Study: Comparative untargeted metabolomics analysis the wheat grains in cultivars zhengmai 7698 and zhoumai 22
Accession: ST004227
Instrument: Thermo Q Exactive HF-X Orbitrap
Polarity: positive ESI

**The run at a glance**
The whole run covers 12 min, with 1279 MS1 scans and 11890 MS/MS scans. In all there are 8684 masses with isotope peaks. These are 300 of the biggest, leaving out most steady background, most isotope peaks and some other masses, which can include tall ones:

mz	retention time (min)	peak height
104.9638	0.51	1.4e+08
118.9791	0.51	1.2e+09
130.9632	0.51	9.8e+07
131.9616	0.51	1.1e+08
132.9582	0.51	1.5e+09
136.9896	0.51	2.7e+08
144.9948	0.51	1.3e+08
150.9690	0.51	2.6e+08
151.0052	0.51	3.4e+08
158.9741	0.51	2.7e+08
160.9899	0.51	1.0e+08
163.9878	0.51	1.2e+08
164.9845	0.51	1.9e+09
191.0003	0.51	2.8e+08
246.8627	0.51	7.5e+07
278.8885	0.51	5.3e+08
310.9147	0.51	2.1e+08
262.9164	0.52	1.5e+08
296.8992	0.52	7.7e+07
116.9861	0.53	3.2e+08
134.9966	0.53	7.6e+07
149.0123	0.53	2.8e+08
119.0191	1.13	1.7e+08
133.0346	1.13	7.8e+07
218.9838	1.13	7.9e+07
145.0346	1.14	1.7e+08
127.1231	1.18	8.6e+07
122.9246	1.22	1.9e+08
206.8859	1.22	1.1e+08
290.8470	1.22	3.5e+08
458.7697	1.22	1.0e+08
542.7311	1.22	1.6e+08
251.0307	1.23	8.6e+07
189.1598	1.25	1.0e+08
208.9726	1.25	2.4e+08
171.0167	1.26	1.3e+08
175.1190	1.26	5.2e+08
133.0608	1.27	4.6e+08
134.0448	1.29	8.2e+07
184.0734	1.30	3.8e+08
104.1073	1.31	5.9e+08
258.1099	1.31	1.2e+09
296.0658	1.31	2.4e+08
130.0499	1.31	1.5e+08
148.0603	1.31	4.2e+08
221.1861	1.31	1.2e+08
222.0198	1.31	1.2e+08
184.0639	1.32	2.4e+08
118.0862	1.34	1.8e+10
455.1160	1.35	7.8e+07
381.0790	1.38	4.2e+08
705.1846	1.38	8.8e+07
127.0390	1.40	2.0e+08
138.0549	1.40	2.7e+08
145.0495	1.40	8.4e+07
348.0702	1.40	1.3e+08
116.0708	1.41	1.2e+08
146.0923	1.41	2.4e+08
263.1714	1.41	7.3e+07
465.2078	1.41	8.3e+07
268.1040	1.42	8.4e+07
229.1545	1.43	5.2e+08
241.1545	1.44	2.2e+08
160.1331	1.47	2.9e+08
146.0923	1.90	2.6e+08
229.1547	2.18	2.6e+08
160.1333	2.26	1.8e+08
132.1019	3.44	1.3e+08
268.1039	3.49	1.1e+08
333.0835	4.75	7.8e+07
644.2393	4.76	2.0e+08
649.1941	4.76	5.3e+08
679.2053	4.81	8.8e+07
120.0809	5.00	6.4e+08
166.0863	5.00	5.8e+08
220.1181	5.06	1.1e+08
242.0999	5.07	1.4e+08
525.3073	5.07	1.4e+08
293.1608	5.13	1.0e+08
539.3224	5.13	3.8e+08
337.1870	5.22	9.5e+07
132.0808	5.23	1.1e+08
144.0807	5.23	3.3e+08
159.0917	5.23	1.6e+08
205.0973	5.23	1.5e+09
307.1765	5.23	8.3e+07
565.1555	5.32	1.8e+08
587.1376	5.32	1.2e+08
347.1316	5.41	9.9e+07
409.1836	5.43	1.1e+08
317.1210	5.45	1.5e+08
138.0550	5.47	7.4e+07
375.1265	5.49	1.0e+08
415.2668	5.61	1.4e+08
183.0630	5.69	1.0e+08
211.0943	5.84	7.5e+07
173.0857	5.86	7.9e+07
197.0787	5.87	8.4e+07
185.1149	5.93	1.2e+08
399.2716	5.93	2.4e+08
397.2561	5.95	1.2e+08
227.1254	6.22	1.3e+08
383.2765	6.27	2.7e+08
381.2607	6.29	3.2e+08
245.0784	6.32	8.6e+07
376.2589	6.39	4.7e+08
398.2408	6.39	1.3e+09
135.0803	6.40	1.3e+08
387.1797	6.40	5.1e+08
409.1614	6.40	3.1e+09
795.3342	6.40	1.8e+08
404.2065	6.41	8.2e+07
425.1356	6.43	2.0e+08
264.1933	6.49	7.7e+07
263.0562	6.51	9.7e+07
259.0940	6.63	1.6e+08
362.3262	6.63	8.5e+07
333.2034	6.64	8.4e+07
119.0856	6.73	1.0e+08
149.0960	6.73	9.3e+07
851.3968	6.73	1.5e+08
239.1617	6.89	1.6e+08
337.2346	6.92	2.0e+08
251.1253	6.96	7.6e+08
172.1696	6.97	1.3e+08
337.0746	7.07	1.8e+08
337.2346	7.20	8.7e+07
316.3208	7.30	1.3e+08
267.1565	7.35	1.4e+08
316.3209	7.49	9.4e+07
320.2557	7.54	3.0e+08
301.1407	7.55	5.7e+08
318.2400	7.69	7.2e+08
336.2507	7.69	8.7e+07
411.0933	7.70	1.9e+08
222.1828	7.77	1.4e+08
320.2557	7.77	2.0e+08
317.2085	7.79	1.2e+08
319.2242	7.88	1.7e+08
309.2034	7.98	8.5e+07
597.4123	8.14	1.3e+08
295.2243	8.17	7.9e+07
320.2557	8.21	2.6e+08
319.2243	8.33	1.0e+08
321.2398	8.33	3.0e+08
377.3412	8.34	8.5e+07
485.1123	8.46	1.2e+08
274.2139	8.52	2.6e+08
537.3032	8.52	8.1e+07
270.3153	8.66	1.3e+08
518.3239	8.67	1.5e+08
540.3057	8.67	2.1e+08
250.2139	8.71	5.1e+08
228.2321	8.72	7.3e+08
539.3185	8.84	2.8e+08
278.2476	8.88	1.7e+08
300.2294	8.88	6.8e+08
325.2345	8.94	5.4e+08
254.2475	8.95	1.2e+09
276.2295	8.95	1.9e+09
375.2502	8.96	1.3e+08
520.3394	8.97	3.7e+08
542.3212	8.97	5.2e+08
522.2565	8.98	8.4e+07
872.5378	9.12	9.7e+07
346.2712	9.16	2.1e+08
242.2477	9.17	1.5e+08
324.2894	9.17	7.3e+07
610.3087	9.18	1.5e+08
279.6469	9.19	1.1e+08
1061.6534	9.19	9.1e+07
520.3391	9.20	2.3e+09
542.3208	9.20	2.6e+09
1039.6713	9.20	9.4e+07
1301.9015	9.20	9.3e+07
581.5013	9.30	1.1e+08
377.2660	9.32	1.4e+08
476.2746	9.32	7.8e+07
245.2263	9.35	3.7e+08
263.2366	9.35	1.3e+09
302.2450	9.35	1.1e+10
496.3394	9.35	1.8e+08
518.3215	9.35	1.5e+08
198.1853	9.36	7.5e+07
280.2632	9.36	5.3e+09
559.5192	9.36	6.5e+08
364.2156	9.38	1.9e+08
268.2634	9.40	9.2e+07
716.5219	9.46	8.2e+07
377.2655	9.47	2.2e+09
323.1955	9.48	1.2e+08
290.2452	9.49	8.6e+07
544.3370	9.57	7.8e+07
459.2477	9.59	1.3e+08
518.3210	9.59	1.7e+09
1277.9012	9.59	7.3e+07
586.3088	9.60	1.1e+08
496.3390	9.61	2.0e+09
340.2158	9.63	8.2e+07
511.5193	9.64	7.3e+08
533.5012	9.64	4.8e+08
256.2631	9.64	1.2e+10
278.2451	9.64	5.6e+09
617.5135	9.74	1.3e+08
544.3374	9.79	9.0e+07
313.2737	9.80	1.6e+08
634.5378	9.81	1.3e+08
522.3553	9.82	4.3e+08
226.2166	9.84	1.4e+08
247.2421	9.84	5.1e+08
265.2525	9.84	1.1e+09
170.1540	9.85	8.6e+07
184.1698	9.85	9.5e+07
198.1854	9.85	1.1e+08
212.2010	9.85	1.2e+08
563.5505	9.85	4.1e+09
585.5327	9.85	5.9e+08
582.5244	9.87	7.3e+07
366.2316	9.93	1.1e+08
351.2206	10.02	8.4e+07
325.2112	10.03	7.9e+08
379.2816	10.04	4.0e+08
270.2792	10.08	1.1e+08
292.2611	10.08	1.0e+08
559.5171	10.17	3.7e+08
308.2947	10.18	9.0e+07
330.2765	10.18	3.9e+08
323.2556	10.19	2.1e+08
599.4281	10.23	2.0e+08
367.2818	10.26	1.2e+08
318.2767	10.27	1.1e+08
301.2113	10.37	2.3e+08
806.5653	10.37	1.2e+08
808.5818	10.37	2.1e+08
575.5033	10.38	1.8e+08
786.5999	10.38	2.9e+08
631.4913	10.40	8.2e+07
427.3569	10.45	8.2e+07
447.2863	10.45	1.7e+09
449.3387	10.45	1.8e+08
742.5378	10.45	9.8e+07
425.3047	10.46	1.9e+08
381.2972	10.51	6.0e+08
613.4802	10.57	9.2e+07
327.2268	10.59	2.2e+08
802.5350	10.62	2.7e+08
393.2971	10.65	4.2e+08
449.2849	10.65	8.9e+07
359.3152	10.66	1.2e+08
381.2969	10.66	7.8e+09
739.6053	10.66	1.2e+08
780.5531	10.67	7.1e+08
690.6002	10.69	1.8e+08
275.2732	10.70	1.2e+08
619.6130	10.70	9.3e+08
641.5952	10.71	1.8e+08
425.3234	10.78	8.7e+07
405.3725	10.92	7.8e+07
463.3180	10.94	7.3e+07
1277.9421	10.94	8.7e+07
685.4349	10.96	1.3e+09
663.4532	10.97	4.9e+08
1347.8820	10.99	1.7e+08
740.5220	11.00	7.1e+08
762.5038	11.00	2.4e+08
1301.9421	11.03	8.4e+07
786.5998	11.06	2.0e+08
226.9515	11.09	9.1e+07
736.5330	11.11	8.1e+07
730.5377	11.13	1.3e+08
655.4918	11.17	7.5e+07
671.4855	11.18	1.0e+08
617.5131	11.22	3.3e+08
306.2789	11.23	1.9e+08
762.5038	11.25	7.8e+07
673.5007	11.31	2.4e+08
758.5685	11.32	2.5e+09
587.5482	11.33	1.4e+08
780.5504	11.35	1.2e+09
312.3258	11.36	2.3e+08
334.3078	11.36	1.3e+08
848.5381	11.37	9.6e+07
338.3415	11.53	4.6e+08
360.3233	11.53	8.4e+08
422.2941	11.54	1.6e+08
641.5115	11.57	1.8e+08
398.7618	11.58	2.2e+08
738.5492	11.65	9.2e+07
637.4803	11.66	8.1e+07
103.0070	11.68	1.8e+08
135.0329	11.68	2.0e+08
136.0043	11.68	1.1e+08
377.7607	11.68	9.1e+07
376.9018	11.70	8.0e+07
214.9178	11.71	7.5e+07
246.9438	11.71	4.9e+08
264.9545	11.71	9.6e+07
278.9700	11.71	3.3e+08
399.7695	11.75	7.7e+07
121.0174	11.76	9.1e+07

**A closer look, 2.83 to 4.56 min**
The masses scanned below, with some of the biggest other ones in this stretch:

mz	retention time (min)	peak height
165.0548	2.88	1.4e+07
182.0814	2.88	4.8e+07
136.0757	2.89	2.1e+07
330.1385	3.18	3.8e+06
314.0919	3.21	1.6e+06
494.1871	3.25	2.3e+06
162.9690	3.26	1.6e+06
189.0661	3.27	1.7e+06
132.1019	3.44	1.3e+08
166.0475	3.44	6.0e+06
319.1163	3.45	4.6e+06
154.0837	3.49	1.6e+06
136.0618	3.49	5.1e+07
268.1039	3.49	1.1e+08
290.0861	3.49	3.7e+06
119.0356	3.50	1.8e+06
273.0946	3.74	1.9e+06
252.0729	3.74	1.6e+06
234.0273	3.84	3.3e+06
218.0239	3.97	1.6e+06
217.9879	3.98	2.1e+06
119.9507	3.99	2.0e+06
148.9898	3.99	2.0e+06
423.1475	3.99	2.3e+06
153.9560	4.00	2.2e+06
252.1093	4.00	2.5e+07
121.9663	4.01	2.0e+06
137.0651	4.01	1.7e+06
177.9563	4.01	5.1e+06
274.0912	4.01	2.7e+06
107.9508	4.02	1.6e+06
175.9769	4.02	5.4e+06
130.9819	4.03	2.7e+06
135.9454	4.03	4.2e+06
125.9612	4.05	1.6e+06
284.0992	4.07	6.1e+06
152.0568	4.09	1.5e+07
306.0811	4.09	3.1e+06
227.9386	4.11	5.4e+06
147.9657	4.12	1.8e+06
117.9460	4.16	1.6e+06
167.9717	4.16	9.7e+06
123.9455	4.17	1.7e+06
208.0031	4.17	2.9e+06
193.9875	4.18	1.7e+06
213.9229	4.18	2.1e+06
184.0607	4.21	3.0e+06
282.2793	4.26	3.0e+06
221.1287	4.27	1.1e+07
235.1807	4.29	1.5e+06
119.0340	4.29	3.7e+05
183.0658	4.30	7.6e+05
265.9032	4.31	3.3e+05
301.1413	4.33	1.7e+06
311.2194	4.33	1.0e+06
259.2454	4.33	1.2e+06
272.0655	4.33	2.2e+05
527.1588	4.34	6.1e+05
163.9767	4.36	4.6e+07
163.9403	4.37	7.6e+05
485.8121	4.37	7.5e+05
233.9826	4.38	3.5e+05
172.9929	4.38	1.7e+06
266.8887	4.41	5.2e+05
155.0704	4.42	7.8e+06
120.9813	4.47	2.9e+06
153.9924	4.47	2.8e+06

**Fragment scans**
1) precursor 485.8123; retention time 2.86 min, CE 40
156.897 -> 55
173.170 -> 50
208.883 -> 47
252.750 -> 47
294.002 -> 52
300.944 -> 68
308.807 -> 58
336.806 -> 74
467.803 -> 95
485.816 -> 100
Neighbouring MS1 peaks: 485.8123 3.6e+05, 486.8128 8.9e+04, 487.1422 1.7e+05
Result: Reads as inorganic or metal-containing ion. Confidence 0.65.

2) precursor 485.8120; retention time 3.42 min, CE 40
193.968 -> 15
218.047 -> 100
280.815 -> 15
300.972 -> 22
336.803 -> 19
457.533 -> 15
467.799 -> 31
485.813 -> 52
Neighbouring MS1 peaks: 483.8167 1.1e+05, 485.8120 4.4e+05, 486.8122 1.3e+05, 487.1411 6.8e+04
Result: Reads as inorganic or metal-containing ion. Confidence 0.65.

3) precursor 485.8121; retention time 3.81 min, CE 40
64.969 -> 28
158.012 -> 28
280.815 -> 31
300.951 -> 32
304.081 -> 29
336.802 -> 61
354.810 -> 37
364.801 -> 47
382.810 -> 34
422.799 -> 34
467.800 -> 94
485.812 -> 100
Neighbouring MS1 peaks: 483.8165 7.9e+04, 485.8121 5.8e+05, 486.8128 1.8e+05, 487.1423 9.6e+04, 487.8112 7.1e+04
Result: Reads as inorganic or metal-containing ion. Confidence 0.80.

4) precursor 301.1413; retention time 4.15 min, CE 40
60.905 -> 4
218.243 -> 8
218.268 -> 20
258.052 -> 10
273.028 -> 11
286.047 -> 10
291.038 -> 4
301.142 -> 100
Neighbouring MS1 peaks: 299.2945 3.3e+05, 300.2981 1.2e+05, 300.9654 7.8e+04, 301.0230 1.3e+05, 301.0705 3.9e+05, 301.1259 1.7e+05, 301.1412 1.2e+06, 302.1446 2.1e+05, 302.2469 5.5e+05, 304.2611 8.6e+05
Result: The ion is C16H22NaO4+. This ion alone may not settle the call.

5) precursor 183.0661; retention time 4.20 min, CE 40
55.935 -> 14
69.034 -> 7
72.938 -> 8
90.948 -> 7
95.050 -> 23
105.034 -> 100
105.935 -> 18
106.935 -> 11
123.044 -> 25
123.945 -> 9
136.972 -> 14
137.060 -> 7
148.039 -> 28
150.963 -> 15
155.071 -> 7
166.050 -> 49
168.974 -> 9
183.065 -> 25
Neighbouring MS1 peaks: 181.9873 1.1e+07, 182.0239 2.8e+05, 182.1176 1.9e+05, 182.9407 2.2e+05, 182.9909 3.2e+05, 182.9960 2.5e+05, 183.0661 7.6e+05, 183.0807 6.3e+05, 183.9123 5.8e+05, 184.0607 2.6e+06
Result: The ion is C9H11O4+. Confidence 0.92.
Peaks:
183.065 = C9H11O4+ (precursor)
155.071 = C8H11O3+ (CO lost)
137.060 = C8H9O2+ (CH2O2 lost)
123.044 = C7H7O2+ (C2H4O2 lost)
105.034 = C7H5O+ (C2H6O3 lost)
95.050 = C6H7O+ (C3H4O3 lost)
69.034 = C4H5O+

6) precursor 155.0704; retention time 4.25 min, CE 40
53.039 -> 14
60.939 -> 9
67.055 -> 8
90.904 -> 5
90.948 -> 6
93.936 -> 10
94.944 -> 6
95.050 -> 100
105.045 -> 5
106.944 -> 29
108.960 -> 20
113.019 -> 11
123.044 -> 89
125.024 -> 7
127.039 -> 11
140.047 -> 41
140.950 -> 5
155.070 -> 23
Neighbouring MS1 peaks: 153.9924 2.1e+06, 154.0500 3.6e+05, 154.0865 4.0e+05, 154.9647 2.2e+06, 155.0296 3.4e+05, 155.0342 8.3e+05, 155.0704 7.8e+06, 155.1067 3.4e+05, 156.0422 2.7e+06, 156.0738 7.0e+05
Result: The ion is C8H11O3+. May be an in-source fragment. Confidence 1.00.
Peaks:
155.070 = C8H11O3+ (precursor)
140.047 = C7H8O3+•
127.039 = C6H7O3+ (C2H4 lost)
125.024 = C6H5O3+ (C2H6 lost)
123.044 = C7H7O2+ (CH4O lost)
95.050 = C6H7O+ (C2H4O2 lost)
67.055 = C5H7+ (C3H4O3 lost)
53.039 = C4H5+

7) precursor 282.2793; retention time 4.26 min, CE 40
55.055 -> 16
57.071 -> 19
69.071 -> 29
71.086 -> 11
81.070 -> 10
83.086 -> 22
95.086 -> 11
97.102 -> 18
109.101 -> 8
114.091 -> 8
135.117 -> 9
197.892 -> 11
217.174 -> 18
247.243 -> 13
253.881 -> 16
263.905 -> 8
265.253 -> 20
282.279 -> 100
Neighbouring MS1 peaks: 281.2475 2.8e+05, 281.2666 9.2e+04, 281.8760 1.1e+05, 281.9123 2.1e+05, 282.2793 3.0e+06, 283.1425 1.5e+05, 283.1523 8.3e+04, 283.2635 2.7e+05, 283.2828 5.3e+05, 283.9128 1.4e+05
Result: The ion is C18H36NO+. Confidence 0.98. Class: Fatty Acyls.
Peaks:
282.279 = C18H36NO+ (precursor)
265.253 = C18H33O+ (NH3 lost)
247.243 = C18H31+ (H2O + NH3 lost)
135.117 = C10H15+
114.091 = C6H12NO+
109.101 = C8H13+
97.102 = C7H13+
95.086 = C7H11+
83.086 = C6H11+
81.070 = C6H9+
71.086 = C5H11+
69.071 = C5H9+
57.071 = C4H9+
55.055 = C4H7+

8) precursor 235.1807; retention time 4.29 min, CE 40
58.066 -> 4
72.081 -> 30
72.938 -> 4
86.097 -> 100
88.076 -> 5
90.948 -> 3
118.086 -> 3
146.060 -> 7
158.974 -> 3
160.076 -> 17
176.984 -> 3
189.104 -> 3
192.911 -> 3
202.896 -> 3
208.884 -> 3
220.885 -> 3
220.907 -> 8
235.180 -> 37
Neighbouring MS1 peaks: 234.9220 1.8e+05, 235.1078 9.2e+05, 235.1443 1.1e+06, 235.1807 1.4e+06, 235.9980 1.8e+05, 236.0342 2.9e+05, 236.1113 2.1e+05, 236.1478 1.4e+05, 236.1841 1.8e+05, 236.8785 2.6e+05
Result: C14H23N2O+; most likely C14H22N2O as [M+H]+. No structure assigned. Confidence 0.98. Class: Carboxylic acids and derivatives.
Peaks:
235.180 = C14H23N2O+ (precursor)
88.076 = C4H10NO+
86.097 = C5H12N+
72.081 = C4H10N+
58.066 = C3H8N+

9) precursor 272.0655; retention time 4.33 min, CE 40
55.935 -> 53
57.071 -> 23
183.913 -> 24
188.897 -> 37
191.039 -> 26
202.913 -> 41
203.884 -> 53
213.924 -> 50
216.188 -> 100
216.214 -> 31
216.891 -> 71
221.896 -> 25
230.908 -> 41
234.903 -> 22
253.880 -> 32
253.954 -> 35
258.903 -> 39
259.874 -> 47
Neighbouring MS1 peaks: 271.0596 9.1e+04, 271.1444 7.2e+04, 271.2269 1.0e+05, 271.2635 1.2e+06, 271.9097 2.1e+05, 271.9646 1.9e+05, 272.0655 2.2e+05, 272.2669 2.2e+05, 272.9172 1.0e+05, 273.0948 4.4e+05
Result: Low-mass fragments fit 57.071 C4H9+. The spectrum may be mixed.

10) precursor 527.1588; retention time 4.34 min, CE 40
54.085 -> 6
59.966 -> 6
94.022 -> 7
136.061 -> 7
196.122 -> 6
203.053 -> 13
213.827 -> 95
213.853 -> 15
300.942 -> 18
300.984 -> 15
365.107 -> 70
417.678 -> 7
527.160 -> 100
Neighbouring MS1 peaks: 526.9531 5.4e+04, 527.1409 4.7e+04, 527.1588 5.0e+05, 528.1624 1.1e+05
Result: The ion is C18H32NaO16+.

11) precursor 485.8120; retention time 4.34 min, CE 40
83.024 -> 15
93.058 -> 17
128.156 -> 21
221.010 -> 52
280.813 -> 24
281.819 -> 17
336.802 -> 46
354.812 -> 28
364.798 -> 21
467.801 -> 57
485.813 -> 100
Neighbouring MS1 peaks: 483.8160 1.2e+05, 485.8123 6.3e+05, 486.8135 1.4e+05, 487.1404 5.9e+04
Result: Reads as inorganic or metal-containing ion. Confidence 0.65.

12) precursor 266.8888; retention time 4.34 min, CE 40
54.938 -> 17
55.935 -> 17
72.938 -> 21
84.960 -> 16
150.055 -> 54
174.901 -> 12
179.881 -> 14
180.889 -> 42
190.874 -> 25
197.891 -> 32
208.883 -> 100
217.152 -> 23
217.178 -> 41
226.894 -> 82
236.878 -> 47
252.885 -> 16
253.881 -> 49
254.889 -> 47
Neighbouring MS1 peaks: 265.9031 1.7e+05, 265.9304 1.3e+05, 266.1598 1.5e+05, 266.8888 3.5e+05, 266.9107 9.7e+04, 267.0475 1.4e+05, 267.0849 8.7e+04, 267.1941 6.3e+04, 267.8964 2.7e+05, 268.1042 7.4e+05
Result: Reads as inorganic or metal-containing ion. Confidence 0.80. The spectrum may be mixed.

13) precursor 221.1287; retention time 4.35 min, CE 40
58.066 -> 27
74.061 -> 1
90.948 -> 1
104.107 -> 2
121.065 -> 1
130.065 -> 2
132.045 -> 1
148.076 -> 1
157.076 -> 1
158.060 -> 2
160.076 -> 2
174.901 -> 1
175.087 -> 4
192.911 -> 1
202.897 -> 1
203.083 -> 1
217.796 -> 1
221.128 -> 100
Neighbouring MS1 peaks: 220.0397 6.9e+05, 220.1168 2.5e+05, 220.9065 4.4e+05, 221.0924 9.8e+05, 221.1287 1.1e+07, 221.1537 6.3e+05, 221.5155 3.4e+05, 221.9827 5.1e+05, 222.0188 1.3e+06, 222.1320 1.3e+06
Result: C12H17N2O2+; most likely C12H16N2O2 as [M+H]+. No structure assigned. Confidence 0.79.
Peaks:
221.128 = C12H17N2O2+ (precursor)
175.087 = C10H11N2O+ (C2H6O lost)
160.076 = C10H10NO+ (C2H7NO lost)
158.060 = C10H8NO+
148.076 = C9H10NO+ (C3H7NO lost)
132.045 = C8H6NO+ (C4H11NO lost)
130.065 = C9H8N+ (C3H9NO2 lost)
58.066 = C3H8N+
Structure candidates for C12H16N2O2 [M+H]+, most likely first:
O=c1cccc2n1CC1CC2CN(CO)C1: 0.46
C[N+]1([O-])CC2CC(C1)c1cccc(=O)n1C2: 0.03
other: 0.51

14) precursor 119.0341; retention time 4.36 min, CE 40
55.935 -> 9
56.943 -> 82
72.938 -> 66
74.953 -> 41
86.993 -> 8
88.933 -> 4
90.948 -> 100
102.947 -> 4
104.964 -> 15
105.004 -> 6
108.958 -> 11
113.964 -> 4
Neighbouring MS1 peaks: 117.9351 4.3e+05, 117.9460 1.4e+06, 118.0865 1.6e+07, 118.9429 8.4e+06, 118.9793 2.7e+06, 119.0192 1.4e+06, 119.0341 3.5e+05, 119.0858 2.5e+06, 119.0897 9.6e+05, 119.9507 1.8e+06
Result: Reads as inorganic or metal-containing ion. Confidence 0.80. The spectrum may be mixed.

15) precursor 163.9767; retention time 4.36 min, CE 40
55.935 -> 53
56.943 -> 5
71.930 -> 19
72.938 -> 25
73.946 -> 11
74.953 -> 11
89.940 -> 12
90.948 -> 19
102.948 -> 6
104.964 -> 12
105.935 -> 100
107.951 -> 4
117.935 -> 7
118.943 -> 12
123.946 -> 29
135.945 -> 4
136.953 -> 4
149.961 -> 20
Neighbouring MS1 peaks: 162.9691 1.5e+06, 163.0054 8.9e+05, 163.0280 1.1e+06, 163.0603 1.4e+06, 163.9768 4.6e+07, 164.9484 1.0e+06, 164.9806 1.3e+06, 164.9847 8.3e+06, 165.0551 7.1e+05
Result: Reads as inorganic or metal-containing ion. Confidence 0.80.

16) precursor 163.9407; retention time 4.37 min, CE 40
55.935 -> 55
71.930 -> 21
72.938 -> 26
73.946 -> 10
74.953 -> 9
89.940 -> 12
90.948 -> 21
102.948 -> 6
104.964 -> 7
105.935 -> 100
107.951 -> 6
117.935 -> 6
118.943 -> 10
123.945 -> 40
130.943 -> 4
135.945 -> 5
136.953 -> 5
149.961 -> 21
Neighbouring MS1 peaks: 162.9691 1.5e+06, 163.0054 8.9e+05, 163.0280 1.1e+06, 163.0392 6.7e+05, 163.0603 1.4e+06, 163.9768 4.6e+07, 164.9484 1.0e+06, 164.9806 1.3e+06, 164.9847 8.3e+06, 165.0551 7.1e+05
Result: Reads as inorganic or metal-containing ion. Confidence 0.80. The spectrum may be mixed.

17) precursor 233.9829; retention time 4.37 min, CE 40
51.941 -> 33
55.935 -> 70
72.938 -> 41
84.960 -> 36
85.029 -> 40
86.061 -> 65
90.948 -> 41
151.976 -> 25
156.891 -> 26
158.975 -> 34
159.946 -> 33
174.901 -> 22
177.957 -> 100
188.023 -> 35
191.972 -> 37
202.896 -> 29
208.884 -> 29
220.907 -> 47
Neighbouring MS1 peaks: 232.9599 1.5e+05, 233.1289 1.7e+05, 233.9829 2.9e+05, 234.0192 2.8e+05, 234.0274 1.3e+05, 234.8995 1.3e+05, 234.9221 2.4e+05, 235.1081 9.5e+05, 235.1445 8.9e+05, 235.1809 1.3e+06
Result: Reads as inorganic or metal-containing ion. Confidence 0.80. The spectrum may be mixed.

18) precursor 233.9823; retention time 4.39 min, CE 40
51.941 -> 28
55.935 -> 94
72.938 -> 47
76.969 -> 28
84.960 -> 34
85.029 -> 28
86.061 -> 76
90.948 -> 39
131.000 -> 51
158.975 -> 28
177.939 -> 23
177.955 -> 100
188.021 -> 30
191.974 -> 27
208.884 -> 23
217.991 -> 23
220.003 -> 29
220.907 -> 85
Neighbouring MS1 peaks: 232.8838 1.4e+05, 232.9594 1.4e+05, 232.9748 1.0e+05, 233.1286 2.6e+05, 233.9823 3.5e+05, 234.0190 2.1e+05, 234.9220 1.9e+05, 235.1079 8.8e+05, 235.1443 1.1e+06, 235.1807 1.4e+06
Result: Reads as inorganic or metal-containing ion. Confidence 0.65. The spectrum may be mixed.

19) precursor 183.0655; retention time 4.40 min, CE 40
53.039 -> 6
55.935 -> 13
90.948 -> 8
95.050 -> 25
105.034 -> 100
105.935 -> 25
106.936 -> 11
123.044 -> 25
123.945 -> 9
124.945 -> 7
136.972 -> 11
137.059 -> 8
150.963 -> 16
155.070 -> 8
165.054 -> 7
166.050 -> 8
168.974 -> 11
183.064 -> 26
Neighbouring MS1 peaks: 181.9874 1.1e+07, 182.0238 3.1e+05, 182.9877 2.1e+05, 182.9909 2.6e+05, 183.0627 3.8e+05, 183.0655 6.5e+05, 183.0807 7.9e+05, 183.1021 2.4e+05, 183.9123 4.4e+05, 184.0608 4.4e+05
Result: The ion is C9H11O4+. Confidence 0.92.
Peaks:
183.064 = C9H11O4+ (precursor)
165.054 = C9H9O3+ (H2O lost)
155.070 = C8H11O3+ (CO lost)
137.059 = C8H9O2+ (CH2O2 lost)
123.044 = C7H7O2+ (C2H4O2 lost)
105.034 = C7H5O+ (C2H6O3 lost)
95.050 = C6H7O+ (C3H4O3 lost)
53.039 = C4H5+

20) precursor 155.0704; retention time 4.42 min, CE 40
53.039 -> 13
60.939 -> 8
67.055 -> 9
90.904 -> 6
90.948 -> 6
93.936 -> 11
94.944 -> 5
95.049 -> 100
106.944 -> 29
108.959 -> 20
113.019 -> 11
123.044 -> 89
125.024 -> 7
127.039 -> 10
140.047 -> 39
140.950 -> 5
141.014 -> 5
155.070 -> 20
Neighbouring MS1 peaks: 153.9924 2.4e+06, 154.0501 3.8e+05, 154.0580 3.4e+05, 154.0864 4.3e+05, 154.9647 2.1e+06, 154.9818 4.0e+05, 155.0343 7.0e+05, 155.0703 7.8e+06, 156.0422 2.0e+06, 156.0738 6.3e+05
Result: The ion is C8H11O3+. May be an in-source fragment. Confidence 1.00.
Peaks:
155.070 = C8H11O3+ (precursor)
140.047 = C7H8O3+•
127.039 = C6H7O3+ (C2H4 lost)
125.024 = C6H5O3+ (C2H6 lost)
123.044 = C7H7O2+ (CH4O lost)
95.049 = C6H7O+ (C2H4O2 lost)
67.055 = C5H7+ (C3H4O3 lost)
53.039 = C4H5+

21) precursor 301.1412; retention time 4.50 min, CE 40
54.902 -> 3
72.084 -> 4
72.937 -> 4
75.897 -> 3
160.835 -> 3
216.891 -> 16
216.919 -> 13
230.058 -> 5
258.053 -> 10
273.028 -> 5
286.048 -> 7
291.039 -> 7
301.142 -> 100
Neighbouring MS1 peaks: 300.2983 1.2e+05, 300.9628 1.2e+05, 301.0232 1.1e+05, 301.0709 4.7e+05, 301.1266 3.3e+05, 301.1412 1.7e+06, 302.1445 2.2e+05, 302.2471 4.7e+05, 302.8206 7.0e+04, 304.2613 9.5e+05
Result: The ion is C16H22NaO4+. This ion alone may not settle the call.

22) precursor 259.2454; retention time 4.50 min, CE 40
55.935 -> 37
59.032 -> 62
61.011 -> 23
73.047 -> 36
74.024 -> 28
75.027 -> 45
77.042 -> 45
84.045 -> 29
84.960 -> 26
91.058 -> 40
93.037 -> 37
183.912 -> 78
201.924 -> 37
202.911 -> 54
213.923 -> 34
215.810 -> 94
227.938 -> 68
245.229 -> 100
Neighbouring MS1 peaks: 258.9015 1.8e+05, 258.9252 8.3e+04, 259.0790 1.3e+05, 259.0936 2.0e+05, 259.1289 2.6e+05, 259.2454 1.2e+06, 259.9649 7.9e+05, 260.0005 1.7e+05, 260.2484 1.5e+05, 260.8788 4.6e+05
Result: No confident match or formula. The spectrum may be mixed.

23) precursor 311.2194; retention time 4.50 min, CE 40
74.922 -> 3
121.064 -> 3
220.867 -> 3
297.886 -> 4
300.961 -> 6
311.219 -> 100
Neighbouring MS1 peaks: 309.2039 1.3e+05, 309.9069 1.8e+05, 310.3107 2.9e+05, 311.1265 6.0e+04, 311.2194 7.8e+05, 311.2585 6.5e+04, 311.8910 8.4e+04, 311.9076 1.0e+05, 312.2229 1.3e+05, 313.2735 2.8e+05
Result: Tentative composition C16H32NaO4+. This ion alone may not settle the call.

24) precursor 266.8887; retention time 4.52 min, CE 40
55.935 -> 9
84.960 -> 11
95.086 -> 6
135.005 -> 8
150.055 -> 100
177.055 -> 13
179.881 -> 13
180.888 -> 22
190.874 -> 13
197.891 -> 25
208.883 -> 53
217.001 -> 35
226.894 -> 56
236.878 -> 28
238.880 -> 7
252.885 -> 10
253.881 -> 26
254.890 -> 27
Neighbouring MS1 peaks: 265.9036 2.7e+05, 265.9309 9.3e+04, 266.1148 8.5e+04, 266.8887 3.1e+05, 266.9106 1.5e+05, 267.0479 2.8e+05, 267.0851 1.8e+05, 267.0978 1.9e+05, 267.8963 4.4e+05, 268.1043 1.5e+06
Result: Reads as inorganic or metal-containing ion. Confidence 0.80. The spectrum may be mixed.

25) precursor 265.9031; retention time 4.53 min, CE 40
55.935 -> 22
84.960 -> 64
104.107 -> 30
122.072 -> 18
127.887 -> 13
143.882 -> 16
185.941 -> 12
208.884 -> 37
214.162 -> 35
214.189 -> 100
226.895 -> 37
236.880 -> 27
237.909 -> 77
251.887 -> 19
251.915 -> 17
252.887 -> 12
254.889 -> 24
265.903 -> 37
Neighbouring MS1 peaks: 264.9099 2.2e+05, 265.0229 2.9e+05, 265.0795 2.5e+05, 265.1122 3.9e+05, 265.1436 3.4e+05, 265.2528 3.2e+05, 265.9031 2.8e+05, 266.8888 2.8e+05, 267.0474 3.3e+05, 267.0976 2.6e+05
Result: Reads as inorganic or metal-containing ion. Confidence 0.80. The spectrum may be mixed.

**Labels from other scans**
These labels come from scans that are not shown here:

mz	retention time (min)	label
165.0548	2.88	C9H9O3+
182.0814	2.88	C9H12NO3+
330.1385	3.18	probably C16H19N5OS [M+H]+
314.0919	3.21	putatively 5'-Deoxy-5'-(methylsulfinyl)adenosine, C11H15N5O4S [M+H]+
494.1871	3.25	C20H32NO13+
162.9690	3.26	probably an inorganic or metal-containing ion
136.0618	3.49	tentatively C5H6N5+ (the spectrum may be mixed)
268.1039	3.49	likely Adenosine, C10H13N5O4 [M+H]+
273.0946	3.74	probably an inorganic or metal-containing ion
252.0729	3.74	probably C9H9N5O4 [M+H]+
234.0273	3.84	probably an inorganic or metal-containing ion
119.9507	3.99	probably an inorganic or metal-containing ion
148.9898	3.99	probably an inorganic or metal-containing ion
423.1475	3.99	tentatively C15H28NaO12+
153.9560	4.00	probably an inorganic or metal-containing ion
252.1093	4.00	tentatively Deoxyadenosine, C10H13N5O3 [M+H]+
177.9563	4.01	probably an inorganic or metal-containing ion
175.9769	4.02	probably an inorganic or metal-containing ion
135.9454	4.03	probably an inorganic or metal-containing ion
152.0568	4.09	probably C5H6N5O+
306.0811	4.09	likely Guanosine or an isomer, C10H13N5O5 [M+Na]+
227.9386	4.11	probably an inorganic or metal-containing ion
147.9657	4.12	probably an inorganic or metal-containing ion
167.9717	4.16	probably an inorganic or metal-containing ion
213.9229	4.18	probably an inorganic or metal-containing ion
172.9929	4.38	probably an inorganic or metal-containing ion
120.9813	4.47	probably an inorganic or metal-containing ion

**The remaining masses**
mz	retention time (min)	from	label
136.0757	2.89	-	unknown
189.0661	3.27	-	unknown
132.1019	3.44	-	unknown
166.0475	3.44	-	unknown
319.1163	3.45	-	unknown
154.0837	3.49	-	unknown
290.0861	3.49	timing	probably [M+Na]+ of the molecule that gives 268.1039 (likely Adenosine)
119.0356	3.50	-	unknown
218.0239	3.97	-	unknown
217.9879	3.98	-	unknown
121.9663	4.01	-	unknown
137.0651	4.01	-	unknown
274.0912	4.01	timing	probably [M+Na]+ of the molecule that gives 252.1093 (tentatively Deoxyadenosine)
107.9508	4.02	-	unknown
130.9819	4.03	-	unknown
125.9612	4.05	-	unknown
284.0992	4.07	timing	probably [M+H]+ of the molecule that gives 306.0811 (likely Guanosine or an isomer)
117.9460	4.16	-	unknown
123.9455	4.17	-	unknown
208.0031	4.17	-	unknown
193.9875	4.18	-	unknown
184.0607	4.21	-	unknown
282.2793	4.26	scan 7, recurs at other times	C18H36NO+ (perhaps background, or a peak's tail)
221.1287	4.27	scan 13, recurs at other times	probably C12H16N2O2 [M+H]+ (perhaps background, or a peak's tail)
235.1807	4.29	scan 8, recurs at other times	probably C14H22N2O [M+H]+ (perhaps background, or a peak's tail)
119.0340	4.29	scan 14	probably an inorganic or metal-containing ion
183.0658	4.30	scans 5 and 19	C9H11O4+
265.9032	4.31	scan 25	probably an inorganic or metal-containing ion
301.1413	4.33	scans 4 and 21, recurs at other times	probably C16H22NaO4+ (perhaps background, or a peak's tail)
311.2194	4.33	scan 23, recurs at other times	tentatively C16H32NaO4+ (perhaps background, or a peak's tail)
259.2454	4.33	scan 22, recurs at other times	unknown (perhaps background, or a peak's tail)
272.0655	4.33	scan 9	unknown
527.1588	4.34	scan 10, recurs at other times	probably C18H32NaO16+ (perhaps background, or a peak's tail)
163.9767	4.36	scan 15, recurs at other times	probably an inorganic or metal-containing ion (perhaps background, or a peak's tail)
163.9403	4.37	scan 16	probably an inorganic or metal-containing ion
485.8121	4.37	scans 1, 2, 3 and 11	probably an inorganic or metal-containing ion
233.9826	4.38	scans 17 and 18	probably an inorganic or metal-containing ion
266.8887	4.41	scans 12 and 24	probably an inorganic or metal-containing ion
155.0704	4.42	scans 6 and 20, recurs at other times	C8H11O3+ (perhaps background, or a peak's tail)
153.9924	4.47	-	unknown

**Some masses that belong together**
- At 3.49 min, 2 masses probably come from one molecule, likely Adenosine (C10H13N5O4): 268.1039 [M+H]+ and 290.0861 [M+Na]+.
- At 4.00 min, 2 masses probably come from one molecule, tentatively Deoxyadenosine (C10H13N5O3): 252.1093 [M+H]+ and 274.0912 [M+Na]+.
- At 4.09 min, 2 masses probably come from one molecule, likely Guanosine or an isomer (C10H13N5O5): 306.0811 [M+Na]+ and 284.0992 [M+H]+.